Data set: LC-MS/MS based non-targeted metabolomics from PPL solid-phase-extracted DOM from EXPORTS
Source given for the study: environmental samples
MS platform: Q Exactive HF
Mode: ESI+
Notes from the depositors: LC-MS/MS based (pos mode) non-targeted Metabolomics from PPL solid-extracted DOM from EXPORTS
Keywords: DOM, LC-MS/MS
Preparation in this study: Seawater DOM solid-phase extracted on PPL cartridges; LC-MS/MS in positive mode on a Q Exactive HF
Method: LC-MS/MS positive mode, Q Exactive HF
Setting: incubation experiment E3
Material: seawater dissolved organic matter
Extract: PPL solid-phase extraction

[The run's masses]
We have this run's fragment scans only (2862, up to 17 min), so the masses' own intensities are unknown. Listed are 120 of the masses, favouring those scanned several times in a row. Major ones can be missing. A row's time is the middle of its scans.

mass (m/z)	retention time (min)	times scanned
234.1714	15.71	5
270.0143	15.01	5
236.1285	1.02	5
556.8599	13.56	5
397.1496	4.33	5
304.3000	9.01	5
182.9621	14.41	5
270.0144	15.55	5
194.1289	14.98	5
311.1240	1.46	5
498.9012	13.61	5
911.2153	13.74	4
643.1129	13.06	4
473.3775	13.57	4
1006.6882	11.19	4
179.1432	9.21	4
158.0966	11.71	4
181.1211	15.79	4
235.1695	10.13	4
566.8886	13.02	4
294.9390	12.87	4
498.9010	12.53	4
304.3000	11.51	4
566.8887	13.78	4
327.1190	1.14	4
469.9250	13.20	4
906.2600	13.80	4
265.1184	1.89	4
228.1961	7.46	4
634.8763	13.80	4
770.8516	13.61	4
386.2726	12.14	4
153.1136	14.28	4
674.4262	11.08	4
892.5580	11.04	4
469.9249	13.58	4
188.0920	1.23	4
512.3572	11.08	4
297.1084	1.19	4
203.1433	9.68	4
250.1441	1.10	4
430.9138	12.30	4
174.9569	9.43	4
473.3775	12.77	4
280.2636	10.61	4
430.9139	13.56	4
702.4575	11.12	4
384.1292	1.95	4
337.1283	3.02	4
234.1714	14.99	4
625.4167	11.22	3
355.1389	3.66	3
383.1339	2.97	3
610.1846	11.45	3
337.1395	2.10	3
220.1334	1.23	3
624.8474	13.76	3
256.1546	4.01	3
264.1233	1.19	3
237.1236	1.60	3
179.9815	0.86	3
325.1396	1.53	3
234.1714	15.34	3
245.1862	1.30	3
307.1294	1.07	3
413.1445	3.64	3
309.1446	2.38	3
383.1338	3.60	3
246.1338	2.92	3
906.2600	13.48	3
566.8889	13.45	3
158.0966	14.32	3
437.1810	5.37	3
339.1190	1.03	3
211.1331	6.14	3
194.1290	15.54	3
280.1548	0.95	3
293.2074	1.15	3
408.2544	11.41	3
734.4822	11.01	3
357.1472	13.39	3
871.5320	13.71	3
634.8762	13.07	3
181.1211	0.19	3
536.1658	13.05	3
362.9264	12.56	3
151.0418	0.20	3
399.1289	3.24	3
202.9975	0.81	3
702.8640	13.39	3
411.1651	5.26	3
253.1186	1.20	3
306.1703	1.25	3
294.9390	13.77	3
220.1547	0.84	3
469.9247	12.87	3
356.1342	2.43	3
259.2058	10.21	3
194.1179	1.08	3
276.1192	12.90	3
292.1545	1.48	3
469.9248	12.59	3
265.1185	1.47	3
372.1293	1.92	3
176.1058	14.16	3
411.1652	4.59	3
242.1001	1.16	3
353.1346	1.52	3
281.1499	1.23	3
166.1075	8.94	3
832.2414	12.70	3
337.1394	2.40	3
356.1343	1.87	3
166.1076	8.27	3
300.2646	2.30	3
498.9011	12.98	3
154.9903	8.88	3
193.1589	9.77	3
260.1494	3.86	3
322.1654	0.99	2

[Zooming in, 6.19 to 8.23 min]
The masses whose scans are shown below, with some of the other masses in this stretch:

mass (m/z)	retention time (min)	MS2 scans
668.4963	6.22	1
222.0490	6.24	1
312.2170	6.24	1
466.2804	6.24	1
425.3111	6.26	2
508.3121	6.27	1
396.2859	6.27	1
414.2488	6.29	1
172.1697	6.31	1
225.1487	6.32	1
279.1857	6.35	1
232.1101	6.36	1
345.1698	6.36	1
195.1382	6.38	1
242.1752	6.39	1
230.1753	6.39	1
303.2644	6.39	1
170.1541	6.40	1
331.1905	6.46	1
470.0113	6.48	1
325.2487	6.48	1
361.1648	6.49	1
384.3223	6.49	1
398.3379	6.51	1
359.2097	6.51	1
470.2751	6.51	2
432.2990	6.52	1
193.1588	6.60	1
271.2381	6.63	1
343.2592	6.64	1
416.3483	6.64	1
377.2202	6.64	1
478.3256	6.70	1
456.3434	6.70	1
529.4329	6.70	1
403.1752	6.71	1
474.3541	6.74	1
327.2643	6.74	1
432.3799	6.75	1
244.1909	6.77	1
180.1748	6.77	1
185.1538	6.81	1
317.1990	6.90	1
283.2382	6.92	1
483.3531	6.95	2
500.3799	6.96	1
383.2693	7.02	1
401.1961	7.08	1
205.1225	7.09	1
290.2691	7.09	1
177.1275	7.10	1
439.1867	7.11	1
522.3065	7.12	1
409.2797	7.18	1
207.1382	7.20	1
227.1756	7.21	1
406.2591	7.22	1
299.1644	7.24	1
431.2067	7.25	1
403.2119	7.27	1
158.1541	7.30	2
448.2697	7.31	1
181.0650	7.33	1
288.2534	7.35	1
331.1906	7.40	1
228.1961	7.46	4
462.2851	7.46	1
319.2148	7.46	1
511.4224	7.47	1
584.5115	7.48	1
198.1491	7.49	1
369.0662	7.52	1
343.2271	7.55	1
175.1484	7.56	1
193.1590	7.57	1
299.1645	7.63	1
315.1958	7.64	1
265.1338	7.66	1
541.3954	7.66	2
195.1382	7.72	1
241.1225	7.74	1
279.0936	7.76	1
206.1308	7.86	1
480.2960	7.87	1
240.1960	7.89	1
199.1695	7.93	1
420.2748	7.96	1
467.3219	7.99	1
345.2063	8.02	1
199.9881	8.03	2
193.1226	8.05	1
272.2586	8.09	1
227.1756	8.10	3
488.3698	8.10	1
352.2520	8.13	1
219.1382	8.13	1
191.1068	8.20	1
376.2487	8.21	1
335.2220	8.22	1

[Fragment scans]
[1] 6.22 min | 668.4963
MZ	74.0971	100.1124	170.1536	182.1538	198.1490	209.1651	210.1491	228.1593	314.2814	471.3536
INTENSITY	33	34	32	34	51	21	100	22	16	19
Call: Ion C35H66N5O7+, likely [M+H]+ of C35H65N5O7; structure open. Confidence 0.94.
Annotated peaks:
- m/z 74.0971 C4H12N+
- m/z 100.1124 C6H14N+
- m/z 182.1538 C11H20NO+
- m/z 198.1490 C11H20NO2+
- m/z 209.1651 C12H21N2O+
- m/z 210.1491 C12H20NO2+
- m/z 314.2814 C17H36N3O2+

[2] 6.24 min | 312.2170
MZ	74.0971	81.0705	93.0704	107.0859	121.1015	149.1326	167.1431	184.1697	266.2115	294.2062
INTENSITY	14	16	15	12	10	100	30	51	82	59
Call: Composition C17H30NO4+; not identified further. Confidence 1.00.
Annotated peaks:
- m/z 74.0971 C4H12N+
- m/z 81.0705 C6H9+
- m/z 93.0704 C7H9+
- m/z 107.0859 C8H11+
- m/z 121.1015 C9H13+
- m/z 149.1326 C11H17+
- m/z 167.1431 C11H19O+
- m/z 184.1697 C11H22NO+
- m/z 266.2115 C16H28NO2+ (loss of CH2O2)

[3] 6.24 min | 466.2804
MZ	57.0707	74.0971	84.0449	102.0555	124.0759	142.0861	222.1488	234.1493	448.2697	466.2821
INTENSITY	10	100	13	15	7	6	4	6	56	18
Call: Tentative composition C25H40NO7+. Confidence 0.67.
Annotated peaks:
- m/z 57.0707 C4H9+
- m/z 74.0971 C4H12N+
- m/z 84.0449 C4H6NO+
- m/z 102.0555 C4H8NO2+
- m/z 124.0759 C7H10NO+
- m/z 142.0861 C7H12NO2+
- m/z 234.1493 C14H20NO2+
- m/z 448.2697 C25H38NO6+ (loss of H2O)
- m/z 466.2821 precursor

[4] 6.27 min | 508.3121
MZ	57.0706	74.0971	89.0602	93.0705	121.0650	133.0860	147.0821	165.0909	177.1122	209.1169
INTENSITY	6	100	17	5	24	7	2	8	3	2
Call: Composition C24H46NO10+; not identified further. Confidence 0.94.
Annotated peaks:
- m/z 57.0706 C4H9+
- m/z 89.0602 C4H9O2+
- m/z 93.0705 C7H9+
- m/z 121.0650 C8H9O+
- m/z 133.0860 C6H13O3+
- m/z 165.0909 C10H13O2+

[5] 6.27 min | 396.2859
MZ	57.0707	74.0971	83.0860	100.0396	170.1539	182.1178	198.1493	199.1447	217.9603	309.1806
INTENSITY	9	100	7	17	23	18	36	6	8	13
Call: Composition C21H38N3O4+; not identified further. A better scan would help confirm this. Confidence 0.95.
Annotated peaks:
- m/z 57.0707 C4H9+
- m/z 74.0971 C4H12N+
- m/z 83.0860 C6H11+
- m/z 100.0396 C4H6NO2+
- m/z 170.1539 C10H20NO+
- m/z 182.1178 C10H16NO2+
- m/z 198.1493 C11H20NO2+
- m/z 199.1447 C10H19N2O2+

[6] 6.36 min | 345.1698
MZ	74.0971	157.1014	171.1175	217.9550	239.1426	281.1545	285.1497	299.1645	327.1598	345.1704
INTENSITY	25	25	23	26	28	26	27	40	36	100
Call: Composition C20H25O5+; not identified further. Confidence 1.00.
Annotated peaks:
- m/z 157.1014 C12H13+
- m/z 171.1175 C13H15+
- m/z 281.1545 C19H21O2+ (loss of CH2O2 + H2O)
- m/z 285.1497 C18H21O3+ (loss of C2H4O2)
- m/z 299.1645 C19H23O3+ (loss of CH2O2)
- m/z 327.1598 C20H23O4+ (loss of H2O)
- m/z 345.1704 precursor

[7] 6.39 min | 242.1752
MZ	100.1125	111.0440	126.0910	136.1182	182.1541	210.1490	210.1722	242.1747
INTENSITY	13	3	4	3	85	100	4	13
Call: Ion C13H24NO3+, likely [M+H]+ of C13H23NO3; structure open. Confidence 0.99.
Annotated peaks:
- m/z 100.1125 C6H14N+
- m/z 182.1541 C11H20NO+ (loss of C2H4O2)
- m/z 210.1490 C12H20NO2+ (loss of CH4O)
- m/z 242.1747 precursor

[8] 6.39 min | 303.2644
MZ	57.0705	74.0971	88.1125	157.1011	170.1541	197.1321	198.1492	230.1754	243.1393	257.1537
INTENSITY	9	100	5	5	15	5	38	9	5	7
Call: Composition C16H35N2O3+; not identified further. This ion alone may not settle the call. Confidence 0.91.
Annotated peaks:
- m/z 57.0705 C4H9+
- m/z 74.0971 C4H12N+
- m/z 88.1125 C5H14N+
- m/z 157.1011 C12H13+
- m/z 170.1541 C10H20NO+
- m/z 230.1754 C12H24NO3+ (loss of C4H11N)

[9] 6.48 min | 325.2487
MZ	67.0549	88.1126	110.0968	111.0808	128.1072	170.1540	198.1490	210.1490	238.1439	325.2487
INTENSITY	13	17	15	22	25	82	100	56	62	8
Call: Composition C18H33N2O3+; not identified further. Confidence 0.96.
Annotated peaks:
- m/z 67.0549 C5H7+
- m/z 88.1126 C5H14N+
- m/z 110.0968 C7H12N+
- m/z 111.0808 C7H11O+
- m/z 128.1072 C7H14NO+
- m/z 170.1540 C10H20NO+
- m/z 198.1490 C11H20NO2+
- m/z 210.1490 C12H20NO2+
- m/z 238.1439 C13H20NO3+ (loss of C5H13N)
- m/z 325.2487 precursor

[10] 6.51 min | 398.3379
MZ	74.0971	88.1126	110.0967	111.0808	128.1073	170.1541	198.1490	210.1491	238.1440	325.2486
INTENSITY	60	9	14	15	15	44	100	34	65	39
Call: Small ions: 170.1541 C10H20NO+, 128.1073 C7H14NO+, 111.0808 C7H11O+, 110.0967 C7H12N+, 88.1126 C5H14N+, 74.0971 C4H12N+. Tentative formulas, best first: C22H44N3O3+, score 0.48. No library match.

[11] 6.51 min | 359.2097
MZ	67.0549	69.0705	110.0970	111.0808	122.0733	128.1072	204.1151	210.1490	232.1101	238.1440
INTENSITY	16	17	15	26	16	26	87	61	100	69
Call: Small ions: 128.1072 C7H14NO+, 111.0808 C7H11O+, 110.0970 C7H12N+, 69.0705 C5H9+, 67.0549 C5H7+. Formula: undetermined. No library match.

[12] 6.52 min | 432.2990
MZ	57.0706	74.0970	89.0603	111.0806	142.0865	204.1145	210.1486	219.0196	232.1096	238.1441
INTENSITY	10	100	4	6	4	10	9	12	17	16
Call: Small ions: 111.0806 C7H11O+, 74.0970 C4H12N+, 57.0706 C4H9+. Formula: undetermined. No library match.

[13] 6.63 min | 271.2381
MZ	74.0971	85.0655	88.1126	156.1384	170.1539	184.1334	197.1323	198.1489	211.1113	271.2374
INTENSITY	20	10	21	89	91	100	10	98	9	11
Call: Ion C15H31N2O2+, likely [M+H]+ of C15H30N2O2; structure open. Confidence 0.98.
Annotated peaks:
- m/z 74.0971 C4H12N+
- m/z 85.0655 C5H9O+
- m/z 88.1126 C5H14N+
- m/z 156.1384 C9H18NO+
- m/z 170.1539 C10H20NO+
- m/z 184.1334 C10H18NO2+ (loss of C5H13N)
- m/z 198.1489 C11H20NO2+ (loss of C4H11N)
- m/z 271.2374 precursor
Ranked candidates for C15H30N2O2 [M+H]+:
- CCCCCNC(=O)CCCCC(=O)NCCCC (in silico) (0.15)
- not listed (0.85)

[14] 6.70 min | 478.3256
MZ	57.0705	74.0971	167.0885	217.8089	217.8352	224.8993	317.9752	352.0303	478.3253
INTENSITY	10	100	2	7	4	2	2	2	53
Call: Ion C24H45N3NaO5+, likely [M+Na]+ of C24H45N3O5; structure open. This ion alone may not settle the call. Confidence 0.91.
Annotated peaks:
- m/z 57.0705 C4H9+
- m/z 74.0971 C4H12N+
- m/z 478.3253 precursor

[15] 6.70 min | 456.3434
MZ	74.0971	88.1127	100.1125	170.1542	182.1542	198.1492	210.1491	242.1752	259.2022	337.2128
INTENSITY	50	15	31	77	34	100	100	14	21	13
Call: Comes out with scan 14, and together they fit one molecule, C24H45N3O5, as [M+Na]+ there and [M+H]+ here. That would make the ion C24H46N3O5+.
Annotated peaks:
- m/z 74.0971 C4H12N+
- m/z 88.1127 C5H14N+
- m/z 100.1125 C6H14N+
- m/z 170.1542 C10H20NO+
- m/z 182.1542 C11H20NO+
- m/z 198.1492 C11H20NO2+
- m/z 210.1491 C12H20NO2+
- m/z 242.1752 C13H24NO3+
- m/z 259.2022 C13H27N2O3+

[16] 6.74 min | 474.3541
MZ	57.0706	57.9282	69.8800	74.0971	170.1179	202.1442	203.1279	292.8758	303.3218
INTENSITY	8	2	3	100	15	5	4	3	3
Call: Composition C24H48N3O6+; not identified further. This ion alone may not settle the call. Confidence 0.90.
Annotated peaks:
- m/z 57.0706 C4H9+
- m/z 74.0971 C4H12N+
- m/z 170.1179 C9H16NO2+
- m/z 202.1442 C10H20NO3+
- m/z 203.1279 C10H19O4+

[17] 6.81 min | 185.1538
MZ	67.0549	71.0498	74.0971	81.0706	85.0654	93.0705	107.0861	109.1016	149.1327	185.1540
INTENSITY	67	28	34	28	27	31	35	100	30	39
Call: Ion C11H21O2+, likely [M+H]+ of C11H20O2; structure open. Confidence 0.92.
Annotated peaks:
- m/z 67.0549 C5H7+
- m/z 71.0498 C4H7O+
- m/z 81.0706 C6H9+
- m/z 85.0654 C5H9O+
- m/z 93.0705 C7H9+
- m/z 107.0861 C8H11+
- m/z 109.1016 C8H13+ (loss of C3H8O2)
- m/z 149.1327 C11H17+ (loss of 2 H2O)
- m/z 185.1540 precursor

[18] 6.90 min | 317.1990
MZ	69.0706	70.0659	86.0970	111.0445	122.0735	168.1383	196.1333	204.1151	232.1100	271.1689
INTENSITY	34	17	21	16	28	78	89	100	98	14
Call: Probably not a sample metabolite as such: calcium adduct ion, CaC13H31N3O3+. Confidence 0.51.

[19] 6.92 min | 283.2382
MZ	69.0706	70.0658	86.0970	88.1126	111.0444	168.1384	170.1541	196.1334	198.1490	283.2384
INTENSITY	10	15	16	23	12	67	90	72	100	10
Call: Composition C16H31N2O2+; not identified further. Confidence 0.99.
Annotated peaks:
- m/z 69.0706 C5H9+
- m/z 70.0658 C4H8N+
- m/z 86.0970 C5H12N+
- m/z 88.1126 C5H14N+
- m/z 111.0444 C6H7O2+
- m/z 168.1384 C10H18NO+
- m/z 170.1541 C10H20NO+
- m/z 196.1334 C11H18NO2+ (loss of C5H13N)
- m/z 198.1490 C11H20NO2+ (loss of C5H11N)
- m/z 283.2384 precursor

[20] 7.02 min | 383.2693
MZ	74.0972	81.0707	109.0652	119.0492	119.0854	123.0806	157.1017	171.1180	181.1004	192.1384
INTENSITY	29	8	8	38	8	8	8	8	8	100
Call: Composition C24H35N2O2+; not identified further. A better scan would help confirm this. Confidence 0.97.
Annotated peaks:
- m/z 74.0972 C4H12N+
- m/z 81.0707 C6H9+
- m/z 109.0652 C7H9O+
- m/z 119.0492 C8H7O+
- m/z 119.0854 C9H11+
- m/z 123.0806 C8H11O+
- m/z 157.1017 C12H13+
- m/z 171.1180 C13H15+
- m/z 192.1384 C12H18NO+

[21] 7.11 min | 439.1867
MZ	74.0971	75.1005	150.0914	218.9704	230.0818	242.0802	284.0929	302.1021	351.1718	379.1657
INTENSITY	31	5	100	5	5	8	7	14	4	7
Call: Composition C24H27N2O6+; not identified further. Confidence 0.95.
Annotated peaks:
- m/z 74.0971 C4H12N+
- m/z 150.0914 C9H12NO+
- m/z 230.0818 C13H12NO3+
- m/z 284.0929 C16H14NO4+
- m/z 379.1657 C22H23N2O4+ (loss of C2H4O2)

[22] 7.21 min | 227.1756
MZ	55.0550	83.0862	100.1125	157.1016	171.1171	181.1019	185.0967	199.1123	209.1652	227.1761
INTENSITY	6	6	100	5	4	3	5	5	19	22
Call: [M+H]+ of C12H22N2O2; best candidate, uncertain: 1,8-diazacyclotetradecane-2,7-dione, O=C1CCCCC(=O)NCCCCCCN1. Confidence 0.61.
Annotated peaks:
- m/z 55.0550 C4H7+
- m/z 83.0862 C6H11+
- m/z 100.1125 C6H14N+
- m/z 209.1652 C12H21N2O+ (loss of H2O)
- m/z 227.1761 precursor
Ranked candidates for C12H22N2O2 [M+H]+:
- 1,8-diazacyclotetradecane-2,7-dione, O=C1CCCCC(=O)NCCCCCCN1 (0.61)
- not listed (0.39)

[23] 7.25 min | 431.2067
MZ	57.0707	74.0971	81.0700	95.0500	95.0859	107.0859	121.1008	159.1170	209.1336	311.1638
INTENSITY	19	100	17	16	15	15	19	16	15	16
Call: Tentative composition C24H31O7+.

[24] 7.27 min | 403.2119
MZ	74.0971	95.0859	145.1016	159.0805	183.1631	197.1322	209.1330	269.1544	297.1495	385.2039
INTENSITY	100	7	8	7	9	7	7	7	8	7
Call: Ion C23H31O6+, likely [M+H]+ of C23H30O6; structure open. Much of the strong signal is not assigned to this ion.

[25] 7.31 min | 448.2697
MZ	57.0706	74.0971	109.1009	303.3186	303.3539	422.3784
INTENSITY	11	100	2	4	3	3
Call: Small ions: 74.0971 C4H12N+. Tentative formulas, best first: C25H38NO6+, score 0.38. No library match.

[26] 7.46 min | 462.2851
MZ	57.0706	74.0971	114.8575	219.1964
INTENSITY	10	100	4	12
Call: Tentative composition C26H40NO6+. Confidence 0.89.
Annotated peaks:
- m/z 57.0706 C4H9+
- m/z 74.0971 C4H12N+
- m/z 219.1964 C12H27O3+

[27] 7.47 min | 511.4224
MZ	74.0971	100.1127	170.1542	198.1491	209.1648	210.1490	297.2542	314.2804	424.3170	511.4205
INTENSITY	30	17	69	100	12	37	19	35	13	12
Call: Ion C28H55N4O4+, likely [M+H]+ of C28H54N4O4; structure open. Confidence 0.96.
Annotated peaks:
- m/z 74.0971 C4H12N+
- m/z 100.1127 C6H14N+
- m/z 170.1542 C10H20NO+
- m/z 198.1491 C11H20NO2+
- m/z 209.1648 C12H21N2O+
- m/z 210.1490 C12H20NO2+
- m/z 297.2542 C17H33N2O2+
- m/z 314.2804 C17H36N3O2+
- m/z 511.4205 precursor
Ranked candidates for C28H54N4O4 [M+H]+:
- CCCCCNC(=O)CCCCC(=O)NCCCCCCNC(=O)CCCCC(=O)NCCCCC (in silico) (0.17)
- not listed (0.83)

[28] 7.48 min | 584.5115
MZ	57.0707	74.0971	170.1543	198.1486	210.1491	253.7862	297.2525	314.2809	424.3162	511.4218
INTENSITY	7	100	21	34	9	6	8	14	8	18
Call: Small ions: 170.1543 C10H20NO+, 74.0971 C4H12N+. Formula: undetermined. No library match.

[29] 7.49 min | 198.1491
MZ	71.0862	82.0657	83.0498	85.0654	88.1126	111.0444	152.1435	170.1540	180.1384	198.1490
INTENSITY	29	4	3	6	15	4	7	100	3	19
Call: Tentatively 6-oxo-6-(pentylamino)hexanoic acid, CCCCCNC(=O)CCCCC(=O)O or a related isomer (C11H21NO3, [M+H-H2O]+). Confidence 0.51.
Annotated peaks:
- m/z 71.0862 C5H11+
- m/z 85.0654 C5H9O+
- m/z 88.1126 C5H14N+
- m/z 111.0444 C6H7O2+ (loss of C5H13N)
- m/z 152.1435 C10H18N+ (loss of CH2O2)
- m/z 170.1540 C10H20NO+ (loss of CO)
- m/z 198.1490 precursor
Ranked candidates for C11H21NO3 [M+H-H2O]+:
- 6-oxo-6-(pentylamino)hexanoic acid, CCCCCNC(=O)CCCCC(=O)O (0.24)
- 6-(2-methylbutylamino)-6-oxohexanoic acid, CCC(C)CNC(=O)CCCCC(=O)O (0.16)
- 6-(3-methylbutylamino)-6-oxohexanoic acid, CC(C)CCNC(=O)CCCCC(=O)O (0.05)
- not listed (0.55)

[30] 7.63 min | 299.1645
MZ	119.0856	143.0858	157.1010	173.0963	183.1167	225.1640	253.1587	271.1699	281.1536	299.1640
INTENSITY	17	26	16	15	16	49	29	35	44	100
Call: Composition C19H23O3+; not identified further. Confidence 1.00.
Annotated peaks:
- m/z 119.0856 C9H11+
- m/z 143.0858 C11H11+
- m/z 157.1010 C12H13+
- m/z 173.0963 C12H13O+
- m/z 183.1167 C14H15+
- m/z 225.1640 C17H21+ (loss of C2H2O3)
- m/z 253.1587 C18H21O+ (loss of CH2O2)
- m/z 271.1699 C18H23O2+ (loss of CO)
- m/z 299.1640 precursor

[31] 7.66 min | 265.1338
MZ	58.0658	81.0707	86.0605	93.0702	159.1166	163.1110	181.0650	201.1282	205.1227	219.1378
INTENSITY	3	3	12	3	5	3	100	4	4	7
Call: Ion C17H17N2O+, likely [M+H]+ of C17H16N2O; structure open. Confidence 0.84.
Annotated peaks:
- m/z 86.0605 C4H8NO+
- m/z 181.0650 C13H9O+ (loss of C4H8N2)
Ranked candidates for C17H16N2O [M+H]+:
- N-(2-cyanopropan-2-yl)-4-phenylbenzamide, CC(C)(C#N)NC(=O)c1ccc(-c2ccccc2)cc1 (0.18)
- not listed (0.82)

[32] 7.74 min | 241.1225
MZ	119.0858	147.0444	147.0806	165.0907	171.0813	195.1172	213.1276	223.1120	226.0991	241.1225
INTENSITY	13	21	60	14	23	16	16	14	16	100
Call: Composition C16H17O2+; not identified further. Confidence 0.99.
Annotated peaks:
- m/z 119.0858 C9H11+
- m/z 147.0444 C9H7O2+ (loss of C7H10)
- m/z 147.0806 C10H11O+ (loss of C6H6O)
- m/z 165.0907 C10H13O2+ (loss of C6H4)
- m/z 171.0813 C12H11O+ (loss of C4H6O)
- m/z 195.1172 C15H15+ (loss of CH2O2)
- m/z 213.1276 C15H17O+ (loss of CO)
- m/z 223.1120 C16H15O+ (loss of H2O)
- m/z 226.0991 C15H14O2+•
- m/z 241.1225 precursor

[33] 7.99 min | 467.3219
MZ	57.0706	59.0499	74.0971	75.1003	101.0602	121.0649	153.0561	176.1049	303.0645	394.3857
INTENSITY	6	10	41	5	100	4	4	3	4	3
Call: Composition C23H47O9+; not identified further. This ion alone may not settle the call. Confidence 0.95.
Annotated peaks:
- m/z 57.0706 C4H9+
- m/z 59.0499 C3H7O+
- m/z 101.0602 C5H9O2+
- m/z 121.0649 C8H9O+

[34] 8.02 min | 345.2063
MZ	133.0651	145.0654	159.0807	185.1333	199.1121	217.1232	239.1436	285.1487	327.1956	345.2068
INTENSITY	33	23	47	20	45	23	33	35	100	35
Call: Ion C21H29O4+, likely [M+H]+ of C21H28O4; structure open. Confidence 0.72.
Annotated peaks:
- m/z 133.0651 C9H9O+
- m/z 145.0654 C10H9O+
- m/z 159.0807 C11H11O+
- m/z 185.1333 C14H17+
- m/z 199.1121 C14H15O+
- m/z 217.1232 C14H17O2+
- m/z 239.1436 C17H19O+
- m/z 285.1487 C18H21O3+ (loss of C3H8O)
- m/z 345.2068 precursor
Ranked candidates for C21H28O4 [M+H]+:
- Methyl 15-hydroxy-7-oxodehydroabietate, COC(=O)C1(C)CCCC2(C)c3ccc(C(C)(C)O)cc3C(=O)CC12 (0.08)
- CC(C)c1cc2c(cc1C(=O)O)C1(C)CCCC(C)(C(=O)O)C1CC2 (0.07)
- CC12CCC3c4ccc(O)cc4CCC3C1C(CCC(=O)O)CC2O (0.04)
- CCC(C)(O)c1ccc2c(c1)C(=O)CC1C(C)(C(=O)O)CCCC21C (in silico) (0.03)
- not listed (0.78)

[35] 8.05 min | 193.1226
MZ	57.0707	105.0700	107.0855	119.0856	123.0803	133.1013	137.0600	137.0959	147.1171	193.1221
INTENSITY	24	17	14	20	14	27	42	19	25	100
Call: Ion C12H17O2+, likely [M+H]+ of C12H16O2; structure open. Confidence 0.75.
Annotated peaks:
- m/z 57.0707 C4H9+
- m/z 105.0700 C8H9+ (loss of C4H8O2)
- m/z 107.0855 C8H11+ (loss of C4H6O2)
- m/z 119.0856 C9H11+ (loss of C3H6O2)
- m/z 123.0803 C8H11O+ (loss of C4H6O)
- m/z 133.1013 C10H13+ (loss of C2H4O2)
- m/z 137.0600 C8H9O2+ (loss of C4H8)
- m/z 137.0959 C9H13O+ (loss of C3H4O)
- m/z 147.1171 C11H15+ (loss of CH2O2)
- m/z 193.1221 precursor

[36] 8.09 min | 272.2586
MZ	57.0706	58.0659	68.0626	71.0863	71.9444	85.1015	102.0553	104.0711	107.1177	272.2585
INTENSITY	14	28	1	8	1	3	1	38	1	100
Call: Likely 2-(Dodecyldimethylammonio)acetate, CCCCCCCCCCCC[N+](C)(C)CC(=O)[O-] or a close isomer (C16H33NO2, [M+H]+). Confidence 0.82.
Annotated peaks:
- m/z 57.0706 C4H9+
- m/z 58.0659 C3H8N+
- m/z 71.0863 C5H11+
- m/z 85.1015 C6H13+
- m/z 104.0711 C4H10NO2+
- m/z 272.2585 precursor

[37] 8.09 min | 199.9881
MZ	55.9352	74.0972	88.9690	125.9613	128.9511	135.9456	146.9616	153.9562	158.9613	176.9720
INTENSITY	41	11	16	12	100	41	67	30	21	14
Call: Reads as inorganic or metal-containing ion. Confidence 0.80.

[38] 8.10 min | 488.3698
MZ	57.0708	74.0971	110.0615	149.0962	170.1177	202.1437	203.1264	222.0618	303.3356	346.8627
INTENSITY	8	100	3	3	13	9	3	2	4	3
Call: Small ions: 170.1177 C9H16NO2+, 74.0971 C4H12N+. Tentative formulas, best first: C25H50N3O6+, score 0.21. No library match.

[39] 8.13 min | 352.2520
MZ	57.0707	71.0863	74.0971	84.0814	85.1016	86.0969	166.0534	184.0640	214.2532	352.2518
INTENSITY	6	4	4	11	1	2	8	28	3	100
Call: Composition C17H38NO4S+; not identified further. Confidence 0.99.
Annotated peaks:
- m/z 57.0707 C4H9+
- m/z 71.0863 C5H11+
- m/z 74.0971 C4H12N+
- m/z 84.0814 C5H10N+
- m/z 85.1016 C6H13+
- m/z 86.0969 C5H12N+
- m/z 166.0534 C5H12NO3S+
- m/z 184.0640 C5H14NO4S+
- m/z 214.2532 C14H32N+
- m/z 352.2518 precursor

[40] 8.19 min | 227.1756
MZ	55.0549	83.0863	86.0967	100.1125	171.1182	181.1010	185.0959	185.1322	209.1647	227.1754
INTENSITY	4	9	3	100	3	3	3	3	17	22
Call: [M+H]+ of C12H22N2O2; best candidate, uncertain: 1,8-diazacyclotetradecane-2,7-dione, O=C1CCCCC(=O)NCCCCCCN1. Confidence 0.62.
Annotated peaks:
- m/z 55.0549 C4H7+
- m/z 83.0863 C6H11+
- m/z 100.1125 C6H14N+
- m/z 209.1647 C12H21N2O+ (loss of H2O)
- m/z 227.1754 precursor
Ranked candidates for C12H22N2O2 [M+H]+:
- 1,8-diazacyclotetradecane-2,7-dione, O=C1CCCCC(=O)NCCCCCCN1 (0.62)
- not listed (0.38)

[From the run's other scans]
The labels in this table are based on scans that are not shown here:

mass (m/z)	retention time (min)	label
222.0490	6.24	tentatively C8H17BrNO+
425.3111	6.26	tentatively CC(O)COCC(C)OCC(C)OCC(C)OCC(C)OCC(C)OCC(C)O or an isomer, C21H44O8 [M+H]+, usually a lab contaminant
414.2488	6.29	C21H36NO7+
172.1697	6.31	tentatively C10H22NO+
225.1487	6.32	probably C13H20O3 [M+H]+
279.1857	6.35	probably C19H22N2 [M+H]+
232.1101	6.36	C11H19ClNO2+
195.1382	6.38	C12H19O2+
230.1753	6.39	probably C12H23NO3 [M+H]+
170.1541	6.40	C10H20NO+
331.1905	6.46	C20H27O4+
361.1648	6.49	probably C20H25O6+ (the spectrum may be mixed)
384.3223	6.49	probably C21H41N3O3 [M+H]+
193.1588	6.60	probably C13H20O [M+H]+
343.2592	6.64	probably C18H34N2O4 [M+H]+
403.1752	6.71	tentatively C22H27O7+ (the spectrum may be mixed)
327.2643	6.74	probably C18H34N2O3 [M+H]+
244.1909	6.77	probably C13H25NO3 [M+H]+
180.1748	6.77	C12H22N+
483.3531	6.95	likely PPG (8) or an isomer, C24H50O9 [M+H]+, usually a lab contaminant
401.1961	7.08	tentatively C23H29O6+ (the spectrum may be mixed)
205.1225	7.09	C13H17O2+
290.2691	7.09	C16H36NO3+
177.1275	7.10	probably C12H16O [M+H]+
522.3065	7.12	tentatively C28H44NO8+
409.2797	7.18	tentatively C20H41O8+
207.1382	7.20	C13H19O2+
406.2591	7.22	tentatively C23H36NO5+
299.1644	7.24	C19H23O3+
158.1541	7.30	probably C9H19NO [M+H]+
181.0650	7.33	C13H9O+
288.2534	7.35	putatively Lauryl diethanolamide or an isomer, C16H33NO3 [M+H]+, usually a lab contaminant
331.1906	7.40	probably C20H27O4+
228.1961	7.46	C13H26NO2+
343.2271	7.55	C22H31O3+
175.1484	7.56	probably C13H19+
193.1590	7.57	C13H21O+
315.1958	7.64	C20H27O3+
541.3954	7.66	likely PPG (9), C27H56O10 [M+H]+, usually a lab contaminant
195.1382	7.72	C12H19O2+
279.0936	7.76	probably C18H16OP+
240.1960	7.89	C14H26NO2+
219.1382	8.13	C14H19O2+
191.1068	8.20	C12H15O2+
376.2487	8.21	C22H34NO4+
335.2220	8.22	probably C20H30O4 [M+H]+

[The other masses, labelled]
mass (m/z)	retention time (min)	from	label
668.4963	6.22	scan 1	probably C35H65N5O7 [M+H]+
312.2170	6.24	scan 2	C17H30NO4+
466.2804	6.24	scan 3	tentatively C25H40NO7+
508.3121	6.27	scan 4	C24H46NO10+
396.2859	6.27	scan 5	probably C21H38N3O4+
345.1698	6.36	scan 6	C20H25O5+
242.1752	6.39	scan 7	probably C13H23NO3 [M+H]+
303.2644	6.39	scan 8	probably C16H35N2O3+
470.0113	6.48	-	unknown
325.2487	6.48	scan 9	C18H33N2O3+
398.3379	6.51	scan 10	unknown
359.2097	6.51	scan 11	unknown
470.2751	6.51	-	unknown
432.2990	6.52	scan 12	unknown
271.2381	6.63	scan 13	probably C15H30N2O2 [M+H]+
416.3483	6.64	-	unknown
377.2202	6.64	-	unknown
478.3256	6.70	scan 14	probably C24H45N3O5 [M+Na]+
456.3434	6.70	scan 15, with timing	probably [M+H]+ of the molecule that gives 478.3256 (C24H45N3O5)
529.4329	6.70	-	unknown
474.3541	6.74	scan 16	probably C24H48N3O6+
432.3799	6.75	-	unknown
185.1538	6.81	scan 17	probably C11H20O2 [M+H]+
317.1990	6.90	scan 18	probably a calcium adduct ion
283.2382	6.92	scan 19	C16H31N2O2+
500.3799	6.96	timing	probably [M+NH4]+ of the molecule that gives 483.3531 (likely PPG (8) or an isomer), usually a lab contaminant
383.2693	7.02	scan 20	probably C24H35N2O2+
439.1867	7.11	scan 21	C24H27N2O6+
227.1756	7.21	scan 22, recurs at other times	tentatively 1,8-diazacyclotetradecane-2,7-dione, C12H22N2O2 [M+H]+, usually a lab contaminant (perhaps background, or a peak's tail)
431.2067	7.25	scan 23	tentatively C24H31O7+
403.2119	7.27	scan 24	probably C23H30O6 [M+H]+ (the spectrum may be mixed)
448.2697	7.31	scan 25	unknown
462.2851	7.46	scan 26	tentatively C26H40NO6+
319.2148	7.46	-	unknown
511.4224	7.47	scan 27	probably C28H54N4O4 [M+H]+
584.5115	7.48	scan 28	unknown
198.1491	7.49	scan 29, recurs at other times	tentatively 6-oxo-6-(pentylamino)hexanoic acid or an isomer, C11H21NO3 [M+H-H2O]+ (perhaps background, or a peak's tail)
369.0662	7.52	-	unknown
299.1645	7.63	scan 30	C19H23O3+
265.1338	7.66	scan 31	probably C17H16N2O [M+H]+
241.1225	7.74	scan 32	C16H17O2+
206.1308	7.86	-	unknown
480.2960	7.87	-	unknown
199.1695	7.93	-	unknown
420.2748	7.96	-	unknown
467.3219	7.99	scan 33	probably C23H47O9+
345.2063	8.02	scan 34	probably C21H28O4 [M+H]+
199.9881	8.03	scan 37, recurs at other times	probably an inorganic or metal-containing ion (perhaps background, or a peak's tail)
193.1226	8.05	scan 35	probably C12H16O2 [M+H]+
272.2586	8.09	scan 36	likely 2-(Dodecyldimethylammonio)acetate or an isomer, C16H33NO2 [M+H]+, usually a lab contaminant
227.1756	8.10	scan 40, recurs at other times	tentatively 1,8-diazacyclotetradecane-2,7-dione, C12H22N2O2 [M+H]+, usually a lab contaminant (perhaps background, or a peak's tail)
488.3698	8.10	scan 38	unknown
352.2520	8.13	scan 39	C17H38NO4S+

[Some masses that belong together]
- At 6.70 min, 2 masses probably come from one molecule, C24H45N3O5: 478.3256 [M+Na]+ and 456.3434 [M+H]+.
- At 6.95 min, 2 masses probably come from one molecule, likely PPG (8) or an isomer (C24H50O9), usually a lab contaminant: 483.3531 [M+H]+ and 500.3799 [M+NH4]+.